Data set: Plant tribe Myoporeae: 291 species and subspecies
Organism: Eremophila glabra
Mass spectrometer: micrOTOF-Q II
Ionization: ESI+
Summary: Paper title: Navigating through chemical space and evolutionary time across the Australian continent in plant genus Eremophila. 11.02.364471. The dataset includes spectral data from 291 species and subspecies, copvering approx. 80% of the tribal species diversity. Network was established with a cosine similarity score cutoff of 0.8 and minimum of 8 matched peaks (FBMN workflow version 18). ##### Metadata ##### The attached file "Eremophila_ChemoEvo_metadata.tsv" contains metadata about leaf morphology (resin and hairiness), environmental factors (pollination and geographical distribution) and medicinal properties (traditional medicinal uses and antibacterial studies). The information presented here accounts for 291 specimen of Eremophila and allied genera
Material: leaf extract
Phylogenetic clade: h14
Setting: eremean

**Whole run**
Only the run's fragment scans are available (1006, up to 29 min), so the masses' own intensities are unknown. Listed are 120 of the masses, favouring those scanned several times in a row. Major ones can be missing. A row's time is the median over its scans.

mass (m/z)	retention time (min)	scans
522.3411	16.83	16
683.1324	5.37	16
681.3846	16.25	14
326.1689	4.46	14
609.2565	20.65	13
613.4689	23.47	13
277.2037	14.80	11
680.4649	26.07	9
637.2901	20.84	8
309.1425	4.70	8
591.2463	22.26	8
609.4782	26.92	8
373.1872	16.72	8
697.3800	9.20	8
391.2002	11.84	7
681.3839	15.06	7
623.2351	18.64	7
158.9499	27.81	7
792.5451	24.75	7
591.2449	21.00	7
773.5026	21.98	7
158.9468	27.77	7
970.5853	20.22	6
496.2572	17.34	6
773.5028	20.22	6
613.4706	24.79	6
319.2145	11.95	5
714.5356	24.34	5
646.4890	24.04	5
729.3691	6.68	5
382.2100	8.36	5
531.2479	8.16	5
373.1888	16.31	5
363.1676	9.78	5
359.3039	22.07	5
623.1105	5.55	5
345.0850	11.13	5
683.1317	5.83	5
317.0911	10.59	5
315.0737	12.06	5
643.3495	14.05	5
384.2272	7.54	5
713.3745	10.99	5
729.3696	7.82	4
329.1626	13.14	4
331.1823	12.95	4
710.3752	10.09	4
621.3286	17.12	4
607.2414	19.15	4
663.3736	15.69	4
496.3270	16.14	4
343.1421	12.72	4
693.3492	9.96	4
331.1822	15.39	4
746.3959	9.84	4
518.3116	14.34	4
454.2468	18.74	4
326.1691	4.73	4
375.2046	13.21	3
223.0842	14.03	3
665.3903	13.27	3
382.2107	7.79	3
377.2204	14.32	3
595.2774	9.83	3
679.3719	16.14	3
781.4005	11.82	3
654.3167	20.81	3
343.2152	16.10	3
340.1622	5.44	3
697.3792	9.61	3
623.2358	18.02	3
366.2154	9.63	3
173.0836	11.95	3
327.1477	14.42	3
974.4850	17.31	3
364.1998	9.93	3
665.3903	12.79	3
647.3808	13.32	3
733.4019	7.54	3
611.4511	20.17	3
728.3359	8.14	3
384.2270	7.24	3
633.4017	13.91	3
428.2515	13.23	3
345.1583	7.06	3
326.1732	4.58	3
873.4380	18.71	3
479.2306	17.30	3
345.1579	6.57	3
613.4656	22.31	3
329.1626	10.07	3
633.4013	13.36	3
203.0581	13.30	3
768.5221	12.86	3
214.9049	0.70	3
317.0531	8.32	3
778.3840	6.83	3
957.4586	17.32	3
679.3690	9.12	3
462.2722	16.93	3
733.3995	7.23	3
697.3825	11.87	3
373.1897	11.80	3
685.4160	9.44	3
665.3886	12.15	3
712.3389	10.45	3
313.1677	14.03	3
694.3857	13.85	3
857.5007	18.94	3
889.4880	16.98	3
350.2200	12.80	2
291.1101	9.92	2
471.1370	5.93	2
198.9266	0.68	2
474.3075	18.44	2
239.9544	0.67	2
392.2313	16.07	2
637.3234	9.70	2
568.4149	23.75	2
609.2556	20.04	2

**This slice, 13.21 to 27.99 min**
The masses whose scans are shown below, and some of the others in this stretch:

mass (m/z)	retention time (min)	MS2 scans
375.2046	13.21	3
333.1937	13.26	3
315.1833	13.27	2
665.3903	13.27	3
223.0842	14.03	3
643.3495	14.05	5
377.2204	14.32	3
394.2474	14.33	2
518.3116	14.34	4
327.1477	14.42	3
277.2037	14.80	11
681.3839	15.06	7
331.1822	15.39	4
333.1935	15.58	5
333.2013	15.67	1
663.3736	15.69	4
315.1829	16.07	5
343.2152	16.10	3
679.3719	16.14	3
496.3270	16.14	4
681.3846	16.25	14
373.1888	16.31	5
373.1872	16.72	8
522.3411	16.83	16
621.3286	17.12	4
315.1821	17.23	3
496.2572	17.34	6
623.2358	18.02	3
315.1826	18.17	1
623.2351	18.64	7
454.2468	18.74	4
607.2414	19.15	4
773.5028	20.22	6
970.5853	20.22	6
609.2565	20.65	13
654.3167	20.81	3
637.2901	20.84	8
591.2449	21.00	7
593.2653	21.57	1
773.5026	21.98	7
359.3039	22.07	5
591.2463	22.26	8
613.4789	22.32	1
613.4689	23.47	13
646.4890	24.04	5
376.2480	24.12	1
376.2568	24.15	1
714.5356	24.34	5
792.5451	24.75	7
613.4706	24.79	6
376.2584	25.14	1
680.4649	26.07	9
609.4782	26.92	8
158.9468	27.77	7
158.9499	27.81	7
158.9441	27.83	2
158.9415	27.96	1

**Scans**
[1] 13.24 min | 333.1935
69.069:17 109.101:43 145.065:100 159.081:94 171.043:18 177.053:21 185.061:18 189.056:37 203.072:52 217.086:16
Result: Reads as calcium adduct ion (CaC13H31N3O4+). Confidence 0.66.

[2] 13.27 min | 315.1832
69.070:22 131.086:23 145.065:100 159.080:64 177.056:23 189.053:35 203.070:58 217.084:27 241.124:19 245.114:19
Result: Reads as calcium adduct ion (CaC15H31O4+). Confidence 0.67.

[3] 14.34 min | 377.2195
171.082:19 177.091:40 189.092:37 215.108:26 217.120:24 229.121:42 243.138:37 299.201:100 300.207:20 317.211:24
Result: Reads as calcium adduct ion (CaC18H33N4O2+). Confidence 0.50.

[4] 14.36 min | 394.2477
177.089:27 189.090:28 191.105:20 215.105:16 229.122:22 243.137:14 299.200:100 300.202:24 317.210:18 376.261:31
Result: Reads as calcium adduct ion (CaC18H39N2O3Na+). Confidence 0.52.

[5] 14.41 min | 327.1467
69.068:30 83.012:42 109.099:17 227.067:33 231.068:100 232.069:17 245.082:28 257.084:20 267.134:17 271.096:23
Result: Reads as metal adduct ion. Confidence 0.57.

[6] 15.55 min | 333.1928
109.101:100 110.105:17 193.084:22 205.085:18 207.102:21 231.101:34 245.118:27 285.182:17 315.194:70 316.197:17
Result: Reads as calcium adduct ion (CaC15H33O5+). Confidence 0.66.

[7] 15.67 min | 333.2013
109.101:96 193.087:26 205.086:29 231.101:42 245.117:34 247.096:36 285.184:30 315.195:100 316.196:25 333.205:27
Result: Reads as calcium adduct ion (CaC15H33O5+). Confidence 0.66.

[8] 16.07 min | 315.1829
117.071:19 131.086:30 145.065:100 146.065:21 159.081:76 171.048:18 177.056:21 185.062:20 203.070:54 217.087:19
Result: Reads as calcium adduct ion (CaC15H31O4+). Confidence 0.62.

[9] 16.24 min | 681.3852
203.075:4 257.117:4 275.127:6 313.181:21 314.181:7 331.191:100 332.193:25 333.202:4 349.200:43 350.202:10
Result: Ion formula probably C36H57O12+. Confidence 0.75.
Peak assignments:
- 349.200 = C20H29O5+
- 333.202 = C20H29O4+
- 331.191 = C20H27O4+
- 313.181 = C20H25O3+
- 275.127 = C16H19O4+
- 257.117 = C16H17O3+

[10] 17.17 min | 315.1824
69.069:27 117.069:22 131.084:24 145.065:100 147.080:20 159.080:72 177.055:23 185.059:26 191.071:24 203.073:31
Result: Reads as calcium adduct ion (CaC15H31O4+). Confidence 0.62.

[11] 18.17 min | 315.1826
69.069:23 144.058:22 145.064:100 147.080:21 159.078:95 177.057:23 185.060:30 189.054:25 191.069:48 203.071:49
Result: Reads as calcium adduct ion (CaC15H31O4+). Confidence 0.62.

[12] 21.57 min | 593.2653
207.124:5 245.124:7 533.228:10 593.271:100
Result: Ion formula probably C32H42NaO9+. A better scan would help confirm this.

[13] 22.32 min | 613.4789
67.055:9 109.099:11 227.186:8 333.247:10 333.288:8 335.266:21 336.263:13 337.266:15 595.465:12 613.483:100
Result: Ion formula probably C39H65O5+.

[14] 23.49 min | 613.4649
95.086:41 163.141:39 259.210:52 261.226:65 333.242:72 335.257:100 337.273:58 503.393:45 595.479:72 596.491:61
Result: Ion formula probably C35H65O8+. A better scan would help confirm this. Confidence 0.69.
Candidates for C35H64O8 [M+H]+, with the chance of each:
- 0.20 Annopentocin A, CCCCCCCCCCCCC(O)C(O)CCC(O)C1CCC(CC(O)CCCCCC(O)CC2=CC(C)OC2=O)O1
- 0.05 CCCCCCCCCCCCC(O)C1CCC(C(O)CCCCC(O)CCCCCC(O)CC2=CC(C)(O)OC2=O)O1
- 0.05 Annomuricin B, CCCCCCCCCCCCC(O)C1CCC(C(O)CCCC(O)C(O)CCCCCC(O)CC2=CC(C)OC2=O)O1
- 0.04 CCCCCCCCC(O)C(O)CCC(O)C1CCC(C(O)CCCCCCCCCCC(O)CC2=CC(C)OC2=O)O1
- 0.66 none of these
Peak assignments:
- 503.393 = C28H55O7+
- 337.273 = C21H37O3+
- 335.257 = C21H35O3+
- 333.242 = C21H33O3+
- 95.086 = C7H11+

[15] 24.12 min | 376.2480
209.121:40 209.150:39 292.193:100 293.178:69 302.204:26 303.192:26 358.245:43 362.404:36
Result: Tentatively Neotuberostemonine, CCC1C2CCCCN3C(C4CC(C)C(=O)O4)CC(C4C(C)C(=O)OC14)C23 (C22H33NO4, [M+H]+). Confidence 0.62.
Candidates for C22H33NO4 [M+H]+, with the chance of each:
- 0.62 Neotuberostemonine, CCC1C2CCCCN3C(C4CC(C)C(=O)O4)CC(C4C(C)C(=O)OC14)C23
- 0.38 none of these
Peak assignments:
- 303.192 = C19H27O3+ (C3H7NO lost)
- 292.193 = C17H26NO3+ (C5H8O lost)

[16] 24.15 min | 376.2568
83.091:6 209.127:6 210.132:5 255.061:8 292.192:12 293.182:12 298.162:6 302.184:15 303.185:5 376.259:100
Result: Ion formula probably C21H34N3O3+. A better scan would help confirm this.

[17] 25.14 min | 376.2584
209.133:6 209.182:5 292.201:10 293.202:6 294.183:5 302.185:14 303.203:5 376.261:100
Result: Tentatively CC(C)(C)C(=O)Nc1cc(NC(=O)C(C)(C)C)cc(NC(=O)C(C)(C)C)c1 (C21H33N3O3, [M+H]+). Confidence 0.65. Likely class: Benzene and substituted derivatives. A better scan would help confirm this.
Candidates for C21H33N3O3 [M+H]+, with the chance of each:
- 0.65 CC(C)(C)C(=O)Nc1cc(NC(=O)C(C)(C)C)cc(NC(=O)C(C)(C)C)c1
- 0.35 none of these
Peak assignments:
- 376.261 = C21H34N3O3+ precursor
- 303.203 = C18H27N2O2+ (C3H7NO lost)
- 302.185 = C17H24N3O2+ (C4H10O lost)
- 293.202 = C20H25N2+
- 292.201 = C16H26N3O2+ (C5H8O lost)

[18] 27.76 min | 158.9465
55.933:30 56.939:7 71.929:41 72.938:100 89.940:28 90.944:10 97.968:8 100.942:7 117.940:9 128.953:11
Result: Reads as inorganic or metal-containing ion. Confidence 0.80.

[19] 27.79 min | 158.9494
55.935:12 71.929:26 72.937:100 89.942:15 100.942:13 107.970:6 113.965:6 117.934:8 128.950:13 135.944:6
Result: Reads as inorganic or metal-containing ion. Confidence 0.80.

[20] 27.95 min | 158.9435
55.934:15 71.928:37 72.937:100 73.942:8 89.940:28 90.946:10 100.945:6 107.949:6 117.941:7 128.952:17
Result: Reads as inorganic or metal-containing ion. Confidence 0.80.

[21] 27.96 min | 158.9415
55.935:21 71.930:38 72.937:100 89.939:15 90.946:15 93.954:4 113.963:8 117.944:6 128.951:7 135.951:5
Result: Reads as inorganic or metal-containing ion. Confidence 0.80.

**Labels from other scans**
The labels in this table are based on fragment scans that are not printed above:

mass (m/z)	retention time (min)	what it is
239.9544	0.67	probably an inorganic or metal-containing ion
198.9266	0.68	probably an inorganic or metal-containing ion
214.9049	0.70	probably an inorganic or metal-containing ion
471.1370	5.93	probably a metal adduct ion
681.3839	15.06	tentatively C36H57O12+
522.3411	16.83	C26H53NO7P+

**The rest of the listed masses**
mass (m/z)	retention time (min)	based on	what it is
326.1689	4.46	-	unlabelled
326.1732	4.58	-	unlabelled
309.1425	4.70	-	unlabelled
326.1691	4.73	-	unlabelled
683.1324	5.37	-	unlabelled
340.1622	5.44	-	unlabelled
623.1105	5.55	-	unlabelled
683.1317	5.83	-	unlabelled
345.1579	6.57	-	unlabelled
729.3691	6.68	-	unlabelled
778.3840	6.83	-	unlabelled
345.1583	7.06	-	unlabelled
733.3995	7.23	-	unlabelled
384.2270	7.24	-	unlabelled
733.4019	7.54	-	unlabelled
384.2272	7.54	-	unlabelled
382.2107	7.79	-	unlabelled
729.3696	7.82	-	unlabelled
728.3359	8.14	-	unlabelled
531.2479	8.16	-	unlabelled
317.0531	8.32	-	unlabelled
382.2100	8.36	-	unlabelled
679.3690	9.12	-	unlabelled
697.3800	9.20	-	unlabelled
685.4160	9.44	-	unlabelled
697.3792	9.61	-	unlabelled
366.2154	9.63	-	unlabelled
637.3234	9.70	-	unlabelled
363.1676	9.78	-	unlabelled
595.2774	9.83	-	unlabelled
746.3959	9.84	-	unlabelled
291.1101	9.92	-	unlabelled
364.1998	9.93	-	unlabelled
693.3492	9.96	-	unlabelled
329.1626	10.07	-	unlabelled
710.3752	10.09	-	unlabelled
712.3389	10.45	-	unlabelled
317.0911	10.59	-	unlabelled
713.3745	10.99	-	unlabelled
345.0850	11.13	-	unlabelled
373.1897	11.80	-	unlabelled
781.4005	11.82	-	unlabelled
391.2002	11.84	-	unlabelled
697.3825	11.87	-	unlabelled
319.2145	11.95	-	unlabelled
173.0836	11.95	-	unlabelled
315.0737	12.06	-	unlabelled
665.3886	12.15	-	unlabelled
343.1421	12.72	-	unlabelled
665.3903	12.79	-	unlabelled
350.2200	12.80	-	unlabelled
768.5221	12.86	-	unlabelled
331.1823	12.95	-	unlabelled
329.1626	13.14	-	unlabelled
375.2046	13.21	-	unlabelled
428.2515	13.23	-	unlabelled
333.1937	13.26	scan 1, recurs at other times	probably a calcium adduct ion (perhaps background, or a peak's tail)
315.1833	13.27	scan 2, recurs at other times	probably a calcium adduct ion (perhaps background, or a peak's tail)
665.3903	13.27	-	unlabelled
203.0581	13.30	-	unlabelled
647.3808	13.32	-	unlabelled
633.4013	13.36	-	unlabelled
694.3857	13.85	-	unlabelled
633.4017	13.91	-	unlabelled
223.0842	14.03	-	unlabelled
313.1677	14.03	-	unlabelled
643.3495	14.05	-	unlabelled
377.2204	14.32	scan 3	probably a calcium adduct ion
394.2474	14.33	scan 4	probably a calcium adduct ion
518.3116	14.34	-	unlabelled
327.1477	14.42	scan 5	probably a metal adduct ion
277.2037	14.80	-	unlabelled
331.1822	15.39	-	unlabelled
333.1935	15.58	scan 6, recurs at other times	probably a calcium adduct ion (perhaps background, or a peak's tail)
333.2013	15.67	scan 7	probably a calcium adduct ion
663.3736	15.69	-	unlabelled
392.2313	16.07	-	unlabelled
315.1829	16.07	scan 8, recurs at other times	probably a calcium adduct ion (perhaps background, or a peak's tail)
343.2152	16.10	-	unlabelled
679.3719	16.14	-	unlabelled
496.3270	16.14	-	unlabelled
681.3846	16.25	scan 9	tentatively C36H57O12+
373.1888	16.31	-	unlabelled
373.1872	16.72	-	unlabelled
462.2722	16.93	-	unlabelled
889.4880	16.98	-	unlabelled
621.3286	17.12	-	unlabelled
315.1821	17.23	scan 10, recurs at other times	probably a calcium adduct ion (perhaps background, or a peak's tail)
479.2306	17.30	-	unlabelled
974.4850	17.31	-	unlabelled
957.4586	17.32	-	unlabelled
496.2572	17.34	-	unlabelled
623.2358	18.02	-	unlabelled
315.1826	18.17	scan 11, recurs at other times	probably a calcium adduct ion (perhaps background, or a peak's tail)
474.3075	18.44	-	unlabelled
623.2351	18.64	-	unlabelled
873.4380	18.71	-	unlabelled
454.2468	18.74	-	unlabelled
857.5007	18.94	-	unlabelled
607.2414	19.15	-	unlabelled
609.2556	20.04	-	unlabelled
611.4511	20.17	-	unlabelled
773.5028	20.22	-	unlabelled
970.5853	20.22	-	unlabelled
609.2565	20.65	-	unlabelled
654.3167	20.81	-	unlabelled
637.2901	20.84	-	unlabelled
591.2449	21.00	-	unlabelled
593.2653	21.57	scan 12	tentatively C32H42NaO9+
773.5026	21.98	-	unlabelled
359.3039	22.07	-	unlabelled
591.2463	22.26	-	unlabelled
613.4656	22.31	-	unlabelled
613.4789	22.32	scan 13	tentatively C39H65O5+
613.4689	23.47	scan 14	tentatively C35H65O8+
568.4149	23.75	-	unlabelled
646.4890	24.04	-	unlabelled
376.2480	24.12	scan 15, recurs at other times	tentatively Neotuberostemonine, C22H33NO4 [M+H]+ (perhaps background, or a peak's tail)
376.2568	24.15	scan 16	tentatively C21H34N3O3+
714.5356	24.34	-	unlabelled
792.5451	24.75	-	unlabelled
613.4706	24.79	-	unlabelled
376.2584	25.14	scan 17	tentatively CC(C)(C)C(=O)Nc1cc(NC(=O)C(C)(C)C)cc(NC(=O)C(C)(C)C)c1, C21H33N3O3 [M+H]+, usually a lab contaminant
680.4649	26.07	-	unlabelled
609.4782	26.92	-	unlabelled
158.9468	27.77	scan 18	probably an inorganic or metal-containing ion
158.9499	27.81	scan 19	probably an inorganic or metal-containing ion
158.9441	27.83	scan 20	probably an inorganic or metal-containing ion
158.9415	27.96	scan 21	probably an inorganic or metal-containing ion